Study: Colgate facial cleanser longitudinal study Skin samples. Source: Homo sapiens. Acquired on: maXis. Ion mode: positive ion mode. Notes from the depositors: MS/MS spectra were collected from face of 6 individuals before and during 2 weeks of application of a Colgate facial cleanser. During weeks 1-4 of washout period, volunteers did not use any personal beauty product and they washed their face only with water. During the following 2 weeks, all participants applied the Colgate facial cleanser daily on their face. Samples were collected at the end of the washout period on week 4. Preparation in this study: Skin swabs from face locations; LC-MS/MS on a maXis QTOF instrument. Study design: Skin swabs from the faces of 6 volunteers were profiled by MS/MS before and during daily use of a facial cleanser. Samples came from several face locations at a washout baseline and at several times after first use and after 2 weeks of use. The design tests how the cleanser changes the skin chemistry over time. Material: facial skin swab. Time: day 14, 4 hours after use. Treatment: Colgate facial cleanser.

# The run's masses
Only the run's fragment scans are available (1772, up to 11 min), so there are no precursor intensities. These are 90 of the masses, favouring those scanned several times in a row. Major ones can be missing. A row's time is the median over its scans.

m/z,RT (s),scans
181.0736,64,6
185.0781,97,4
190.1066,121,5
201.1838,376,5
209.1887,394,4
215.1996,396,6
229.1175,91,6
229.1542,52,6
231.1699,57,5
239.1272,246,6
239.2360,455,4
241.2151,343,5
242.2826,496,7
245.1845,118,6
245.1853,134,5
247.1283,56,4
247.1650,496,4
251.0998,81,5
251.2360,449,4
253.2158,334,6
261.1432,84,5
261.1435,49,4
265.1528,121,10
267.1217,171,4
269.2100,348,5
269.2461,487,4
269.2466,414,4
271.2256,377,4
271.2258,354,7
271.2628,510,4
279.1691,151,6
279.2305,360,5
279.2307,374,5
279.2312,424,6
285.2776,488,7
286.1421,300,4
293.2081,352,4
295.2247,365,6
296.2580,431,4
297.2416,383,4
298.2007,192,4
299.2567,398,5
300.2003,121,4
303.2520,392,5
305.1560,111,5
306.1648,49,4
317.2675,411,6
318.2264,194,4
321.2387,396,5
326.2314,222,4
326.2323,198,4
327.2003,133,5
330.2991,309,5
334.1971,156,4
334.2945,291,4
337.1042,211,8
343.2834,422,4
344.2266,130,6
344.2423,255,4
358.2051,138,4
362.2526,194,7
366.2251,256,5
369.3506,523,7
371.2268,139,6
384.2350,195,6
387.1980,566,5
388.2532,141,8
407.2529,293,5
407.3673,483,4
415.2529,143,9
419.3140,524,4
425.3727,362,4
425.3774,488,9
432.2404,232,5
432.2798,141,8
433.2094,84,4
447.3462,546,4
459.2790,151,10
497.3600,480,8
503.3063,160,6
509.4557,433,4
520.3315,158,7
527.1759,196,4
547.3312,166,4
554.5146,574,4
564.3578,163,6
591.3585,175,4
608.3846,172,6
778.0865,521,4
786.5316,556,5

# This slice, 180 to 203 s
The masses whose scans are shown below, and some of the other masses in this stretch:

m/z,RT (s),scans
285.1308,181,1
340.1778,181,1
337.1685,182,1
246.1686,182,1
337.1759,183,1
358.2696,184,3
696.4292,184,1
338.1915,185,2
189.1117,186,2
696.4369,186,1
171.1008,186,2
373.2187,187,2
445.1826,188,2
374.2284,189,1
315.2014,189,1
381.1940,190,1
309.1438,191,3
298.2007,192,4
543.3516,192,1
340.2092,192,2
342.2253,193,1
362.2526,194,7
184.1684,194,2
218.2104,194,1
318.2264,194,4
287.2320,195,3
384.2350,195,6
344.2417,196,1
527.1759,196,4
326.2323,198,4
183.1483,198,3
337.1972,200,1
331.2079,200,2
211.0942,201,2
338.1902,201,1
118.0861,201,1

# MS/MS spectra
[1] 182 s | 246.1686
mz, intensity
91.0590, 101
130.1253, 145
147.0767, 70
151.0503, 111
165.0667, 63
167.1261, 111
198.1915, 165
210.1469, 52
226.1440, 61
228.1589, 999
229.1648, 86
Assigned product ions: 228.1589 C12H22NO3+, 210.1469 C12H20NO2+. Ion formula probably C12H24NO4+. Confidence 0.79.

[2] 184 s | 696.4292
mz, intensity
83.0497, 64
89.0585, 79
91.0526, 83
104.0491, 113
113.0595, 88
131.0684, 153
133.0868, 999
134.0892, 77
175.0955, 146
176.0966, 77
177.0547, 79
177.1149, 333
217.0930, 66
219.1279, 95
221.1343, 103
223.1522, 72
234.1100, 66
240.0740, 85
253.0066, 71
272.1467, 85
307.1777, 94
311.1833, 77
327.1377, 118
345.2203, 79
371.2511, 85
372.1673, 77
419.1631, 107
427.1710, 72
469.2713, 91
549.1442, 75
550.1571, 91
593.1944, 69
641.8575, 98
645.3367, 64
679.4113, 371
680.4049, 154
Fragments with one fitting formula: 104.0491 C7H6N+, 89.0585 C4H9O2+, 83.0497 C5H7O+.

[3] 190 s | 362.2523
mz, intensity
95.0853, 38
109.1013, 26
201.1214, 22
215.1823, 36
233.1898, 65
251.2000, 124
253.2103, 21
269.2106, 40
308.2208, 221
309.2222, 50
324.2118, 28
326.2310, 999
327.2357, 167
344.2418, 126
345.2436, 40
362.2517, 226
Peaks explained: 326.2310 C18H32NO4+, 308.2208 C18H30NO3+. C18H36NO6+; most likely C18H35NO6 as [M+H]+. No structure assigned. Confidence 0.98.
Chance of each structure for C18H35NO6 [M+H]+: O=C(O)CNC(=O)CCCCCCCC(O)C(O)CCCCCCO (in silico), p=17%; not listed, p=83%

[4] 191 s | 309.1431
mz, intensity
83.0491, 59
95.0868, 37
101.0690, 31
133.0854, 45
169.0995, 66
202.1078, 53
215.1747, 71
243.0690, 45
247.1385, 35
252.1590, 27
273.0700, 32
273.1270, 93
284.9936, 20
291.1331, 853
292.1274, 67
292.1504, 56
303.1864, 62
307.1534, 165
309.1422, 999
C15H21N2O5+; most likely C15H20N2O5 as [M+H]+. No structure assigned. A better scan would help confirm this. Confidence 0.78.

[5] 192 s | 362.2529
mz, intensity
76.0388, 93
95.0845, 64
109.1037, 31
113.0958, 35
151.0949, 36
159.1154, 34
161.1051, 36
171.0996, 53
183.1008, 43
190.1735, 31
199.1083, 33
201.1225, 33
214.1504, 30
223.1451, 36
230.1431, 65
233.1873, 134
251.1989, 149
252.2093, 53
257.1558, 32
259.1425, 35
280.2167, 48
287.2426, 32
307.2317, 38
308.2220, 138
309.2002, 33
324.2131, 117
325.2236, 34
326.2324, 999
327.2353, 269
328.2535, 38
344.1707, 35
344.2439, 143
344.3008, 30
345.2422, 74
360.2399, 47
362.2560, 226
Assigned ions: 344.2439 C18H34NO5+, 326.2324 C18H32NO4+, 308.2220 C18H30NO3+, 251.1989 C16H27O2+. C18H36NO6+; most likely C18H35NO6 as [M+H]+. No structure assigned. Confidence 0.93.
Chance of each structure for C18H35NO6 [M+H]+: O=C(O)CNC(=O)CCCCCCCC(O)C(O)CCCCCCO (in silico), p=17%; not listed, p=83%

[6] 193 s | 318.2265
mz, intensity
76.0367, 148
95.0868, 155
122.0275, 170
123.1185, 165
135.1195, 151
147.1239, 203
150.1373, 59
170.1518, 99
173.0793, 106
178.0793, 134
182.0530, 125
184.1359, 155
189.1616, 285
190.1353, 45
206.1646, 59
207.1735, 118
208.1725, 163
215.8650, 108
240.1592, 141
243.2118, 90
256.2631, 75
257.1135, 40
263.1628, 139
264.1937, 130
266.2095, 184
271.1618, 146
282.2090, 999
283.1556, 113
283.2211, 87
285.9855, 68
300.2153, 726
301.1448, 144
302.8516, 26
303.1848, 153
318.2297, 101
Assigned ions: 300.2153 C16H30NO4+, 264.1937 C16H26NO2+, 240.1592 C13H22NO3+. Ion formula probably C16H32NO5+.

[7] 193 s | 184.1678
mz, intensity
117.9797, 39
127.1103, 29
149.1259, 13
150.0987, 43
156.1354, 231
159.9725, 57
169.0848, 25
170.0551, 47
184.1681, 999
Ion formula probably C11H22NO+. A better scan would help confirm this.

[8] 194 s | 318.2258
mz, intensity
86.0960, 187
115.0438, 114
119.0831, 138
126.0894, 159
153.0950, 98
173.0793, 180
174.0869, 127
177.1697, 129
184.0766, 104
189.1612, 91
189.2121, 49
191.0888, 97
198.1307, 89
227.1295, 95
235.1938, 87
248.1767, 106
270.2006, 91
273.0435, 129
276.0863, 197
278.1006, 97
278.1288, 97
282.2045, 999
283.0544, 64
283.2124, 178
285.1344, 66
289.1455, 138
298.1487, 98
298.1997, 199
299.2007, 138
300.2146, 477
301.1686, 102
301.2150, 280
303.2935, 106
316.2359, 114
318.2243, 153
Ion formula probably C16H32NO5+. A better scan would help confirm this.

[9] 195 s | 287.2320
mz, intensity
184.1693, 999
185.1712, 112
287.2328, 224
[M+H]+ of C15H30N2O3, probably carboxymethyl-dimethyl-[3-(octanoylamino)propyl]azanium, CCCCCCCC(=O)NCCC[N+](C)(C)CC(=O)[O-]. Confidence 0.82.
Chance of each structure for C15H30N2O3 [M+H]+: carboxymethyl-dimethyl-[3-(octanoylamino)propyl]azanium, CCCCCCCC(=O)NCCC[N+](C)(C)CC(=O)[O-], p=82%; not listed, p=18%

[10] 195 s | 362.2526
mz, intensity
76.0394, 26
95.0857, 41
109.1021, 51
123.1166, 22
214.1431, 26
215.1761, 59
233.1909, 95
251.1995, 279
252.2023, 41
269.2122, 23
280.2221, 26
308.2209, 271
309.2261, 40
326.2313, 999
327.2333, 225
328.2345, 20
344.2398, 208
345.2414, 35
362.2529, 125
Assigned ions: 326.2313 C18H32NO4+, 308.2209 C18H30NO3+, 251.1995 C16H27O2+. C18H36NO6+; most likely C18H35NO6 as [M+H]+. No structure assigned. Confidence 0.99.
Chance of each structure for C18H35NO6 [M+H]+: O=C(O)CNC(=O)CCCCCCCC(O)C(O)CCCCCCO (in silico), p=17%; not listed, p=83%

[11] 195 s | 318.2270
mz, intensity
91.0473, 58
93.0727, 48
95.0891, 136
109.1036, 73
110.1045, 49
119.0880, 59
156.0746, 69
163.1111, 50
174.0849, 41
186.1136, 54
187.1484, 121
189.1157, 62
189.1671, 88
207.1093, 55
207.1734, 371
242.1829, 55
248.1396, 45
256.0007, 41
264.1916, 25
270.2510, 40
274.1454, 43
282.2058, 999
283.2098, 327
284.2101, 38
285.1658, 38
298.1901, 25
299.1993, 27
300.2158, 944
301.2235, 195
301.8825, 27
Peaks explained: 300.2158 C16H30NO4+, 282.2058 C16H28NO3+. C16H32NO5+; most likely C16H31NO5 as [M+H]+. No structure assigned. Confidence 0.95.

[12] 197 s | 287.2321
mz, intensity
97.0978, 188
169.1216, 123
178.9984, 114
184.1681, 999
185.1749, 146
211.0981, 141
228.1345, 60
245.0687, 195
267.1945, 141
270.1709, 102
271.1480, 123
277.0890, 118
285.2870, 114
Ion formula probably C15H31N2O3+. A better scan would help confirm this.

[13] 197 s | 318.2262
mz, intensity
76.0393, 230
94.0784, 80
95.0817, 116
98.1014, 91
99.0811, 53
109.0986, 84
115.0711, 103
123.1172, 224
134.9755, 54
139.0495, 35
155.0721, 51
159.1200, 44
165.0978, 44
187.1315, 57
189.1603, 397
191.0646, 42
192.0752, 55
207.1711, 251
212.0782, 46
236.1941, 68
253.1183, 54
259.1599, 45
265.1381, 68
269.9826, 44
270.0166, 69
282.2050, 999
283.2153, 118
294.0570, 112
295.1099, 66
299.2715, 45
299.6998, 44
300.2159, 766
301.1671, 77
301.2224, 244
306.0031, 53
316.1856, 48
C16H32NO5+; most likely C16H31NO5 as [M+H]+. No structure assigned. Confidence 0.94.

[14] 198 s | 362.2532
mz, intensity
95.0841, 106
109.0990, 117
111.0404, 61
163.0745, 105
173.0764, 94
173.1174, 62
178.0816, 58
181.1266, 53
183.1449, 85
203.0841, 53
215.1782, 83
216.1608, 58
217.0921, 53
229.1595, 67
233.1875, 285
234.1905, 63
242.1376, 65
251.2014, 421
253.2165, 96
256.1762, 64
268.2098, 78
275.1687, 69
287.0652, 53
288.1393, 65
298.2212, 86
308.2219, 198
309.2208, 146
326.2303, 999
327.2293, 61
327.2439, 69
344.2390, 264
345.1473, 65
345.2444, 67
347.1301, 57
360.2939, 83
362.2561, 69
C18H36NO6+; most likely C18H35NO6 as [M+H]+. No structure assigned. A better scan would help confirm this. Confidence 0.92.
Chance of each structure for C18H35NO6 [M+H]+: O=C(O)CNC(=O)CCCCCCCC(O)C(O)CCCCCCO (in silico), p=17%; not listed, p=83%

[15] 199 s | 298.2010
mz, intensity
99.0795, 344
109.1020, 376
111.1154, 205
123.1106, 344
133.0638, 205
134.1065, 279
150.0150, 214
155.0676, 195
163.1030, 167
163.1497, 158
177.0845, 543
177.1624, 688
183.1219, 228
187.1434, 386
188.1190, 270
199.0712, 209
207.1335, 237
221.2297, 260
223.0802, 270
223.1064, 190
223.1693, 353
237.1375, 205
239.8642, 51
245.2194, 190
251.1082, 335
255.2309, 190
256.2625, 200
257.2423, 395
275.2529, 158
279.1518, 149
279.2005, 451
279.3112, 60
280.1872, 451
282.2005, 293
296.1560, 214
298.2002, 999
Assigned ions: 177.1624 C13H21+, 109.1020 C8H13+. C16H28NO4+; most likely C16H27NO4 as [M+H]+. No structure assigned. Much of the strong signal is not assigned to this ion.

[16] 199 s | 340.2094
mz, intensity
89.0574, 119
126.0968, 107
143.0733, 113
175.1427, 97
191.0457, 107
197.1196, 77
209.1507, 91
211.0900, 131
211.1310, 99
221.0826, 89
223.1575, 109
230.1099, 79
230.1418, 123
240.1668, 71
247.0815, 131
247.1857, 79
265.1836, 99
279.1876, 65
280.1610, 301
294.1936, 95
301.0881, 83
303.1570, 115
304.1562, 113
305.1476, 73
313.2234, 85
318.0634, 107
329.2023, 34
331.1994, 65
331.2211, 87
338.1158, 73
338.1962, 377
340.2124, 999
Elutes with scan 11, and the two masses fit one molecule, C16H31NO5, as [M+H]+ there and [M+Na]+ here. From this scan alone: Ion formula probably C18H30NO5+. A better scan would help confirm this.

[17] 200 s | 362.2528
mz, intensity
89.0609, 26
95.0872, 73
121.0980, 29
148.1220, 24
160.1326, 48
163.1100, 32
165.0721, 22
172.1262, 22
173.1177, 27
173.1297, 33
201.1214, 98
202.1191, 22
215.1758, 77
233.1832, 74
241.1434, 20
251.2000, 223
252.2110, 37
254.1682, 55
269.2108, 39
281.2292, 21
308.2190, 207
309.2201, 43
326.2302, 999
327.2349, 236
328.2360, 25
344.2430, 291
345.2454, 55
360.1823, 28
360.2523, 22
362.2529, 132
C18H36NO6+; most likely C18H35NO6 as [M+H]+. No structure assigned. Confidence 0.92. Class: Carboxylic acids and derivatives. A better scan would help confirm this.
Chance of each structure for C18H35NO6 [M+H]+: O=C(O)CNC(=O)CCCCCCCC(O)C(O)CCCCCCO (in silico), p=17%; not listed, p=83%

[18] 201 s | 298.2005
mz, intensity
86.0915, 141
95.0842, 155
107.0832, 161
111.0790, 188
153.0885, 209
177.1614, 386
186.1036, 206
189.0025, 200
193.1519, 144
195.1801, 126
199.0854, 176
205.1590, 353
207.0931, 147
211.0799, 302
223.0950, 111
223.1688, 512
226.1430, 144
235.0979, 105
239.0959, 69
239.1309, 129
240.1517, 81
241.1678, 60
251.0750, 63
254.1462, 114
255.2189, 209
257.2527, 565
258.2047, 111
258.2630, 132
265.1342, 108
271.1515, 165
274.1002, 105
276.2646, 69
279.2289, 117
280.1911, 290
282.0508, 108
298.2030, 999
Fragment formulas: 223.1688 C14H23O2+, 205.1590 C14H21O+. Ion formula probably C16H28NO4+. Much of the strong signal is not assigned to this ion.

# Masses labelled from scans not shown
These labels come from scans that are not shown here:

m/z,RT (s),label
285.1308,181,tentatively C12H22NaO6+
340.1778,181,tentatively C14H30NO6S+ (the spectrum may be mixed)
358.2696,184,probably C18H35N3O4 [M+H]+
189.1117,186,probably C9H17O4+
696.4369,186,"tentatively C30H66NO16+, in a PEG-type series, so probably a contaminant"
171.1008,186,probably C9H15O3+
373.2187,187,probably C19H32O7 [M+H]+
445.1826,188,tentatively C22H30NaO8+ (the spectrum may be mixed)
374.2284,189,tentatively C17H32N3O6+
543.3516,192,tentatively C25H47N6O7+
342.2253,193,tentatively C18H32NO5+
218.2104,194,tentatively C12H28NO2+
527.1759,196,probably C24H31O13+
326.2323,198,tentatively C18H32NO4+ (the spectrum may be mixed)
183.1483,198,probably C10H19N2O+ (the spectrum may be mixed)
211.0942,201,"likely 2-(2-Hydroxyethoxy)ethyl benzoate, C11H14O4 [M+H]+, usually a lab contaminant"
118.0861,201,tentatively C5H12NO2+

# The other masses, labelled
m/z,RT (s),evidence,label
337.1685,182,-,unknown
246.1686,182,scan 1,tentatively C12H24NO4+
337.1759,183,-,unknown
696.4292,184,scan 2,unknown
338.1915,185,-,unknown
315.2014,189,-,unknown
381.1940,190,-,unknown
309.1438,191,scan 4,probably C15H20N2O5 [M+H]+
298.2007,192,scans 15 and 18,probably C16H27NO4 [M+H]+ (the spectrum may be mixed)
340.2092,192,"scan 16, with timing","tentatively C18H30NO5+, though it may just be [M+Na]+ of the molecule that gives 318.2264 (C16H31NO5)"
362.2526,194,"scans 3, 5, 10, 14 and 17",probably C18H35NO6 [M+H]+
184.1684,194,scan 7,tentatively C11H22NO+
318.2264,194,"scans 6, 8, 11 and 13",probably C16H31NO5 [M+H]+
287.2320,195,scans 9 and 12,"likely carboxymethyl-dimethyl-[3-(octanoylamino)propyl]azanium, C15H30N2O3 [M+H]+, usually a lab contaminant"
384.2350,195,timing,probably [M+Na]+ of the molecule that gives 362.2526 (C18H35NO6)
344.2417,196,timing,probably [M+H-H2O]+ of the molecule that gives 362.2526 (C18H35NO6)
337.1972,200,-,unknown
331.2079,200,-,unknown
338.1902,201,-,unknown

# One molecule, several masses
- At 194 s, 3 masses probably come from one molecule, C18H35NO6: 362.2526 [M+H]+, 384.2350 [M+Na]+ and 344.2417 [M+H-H2O]+.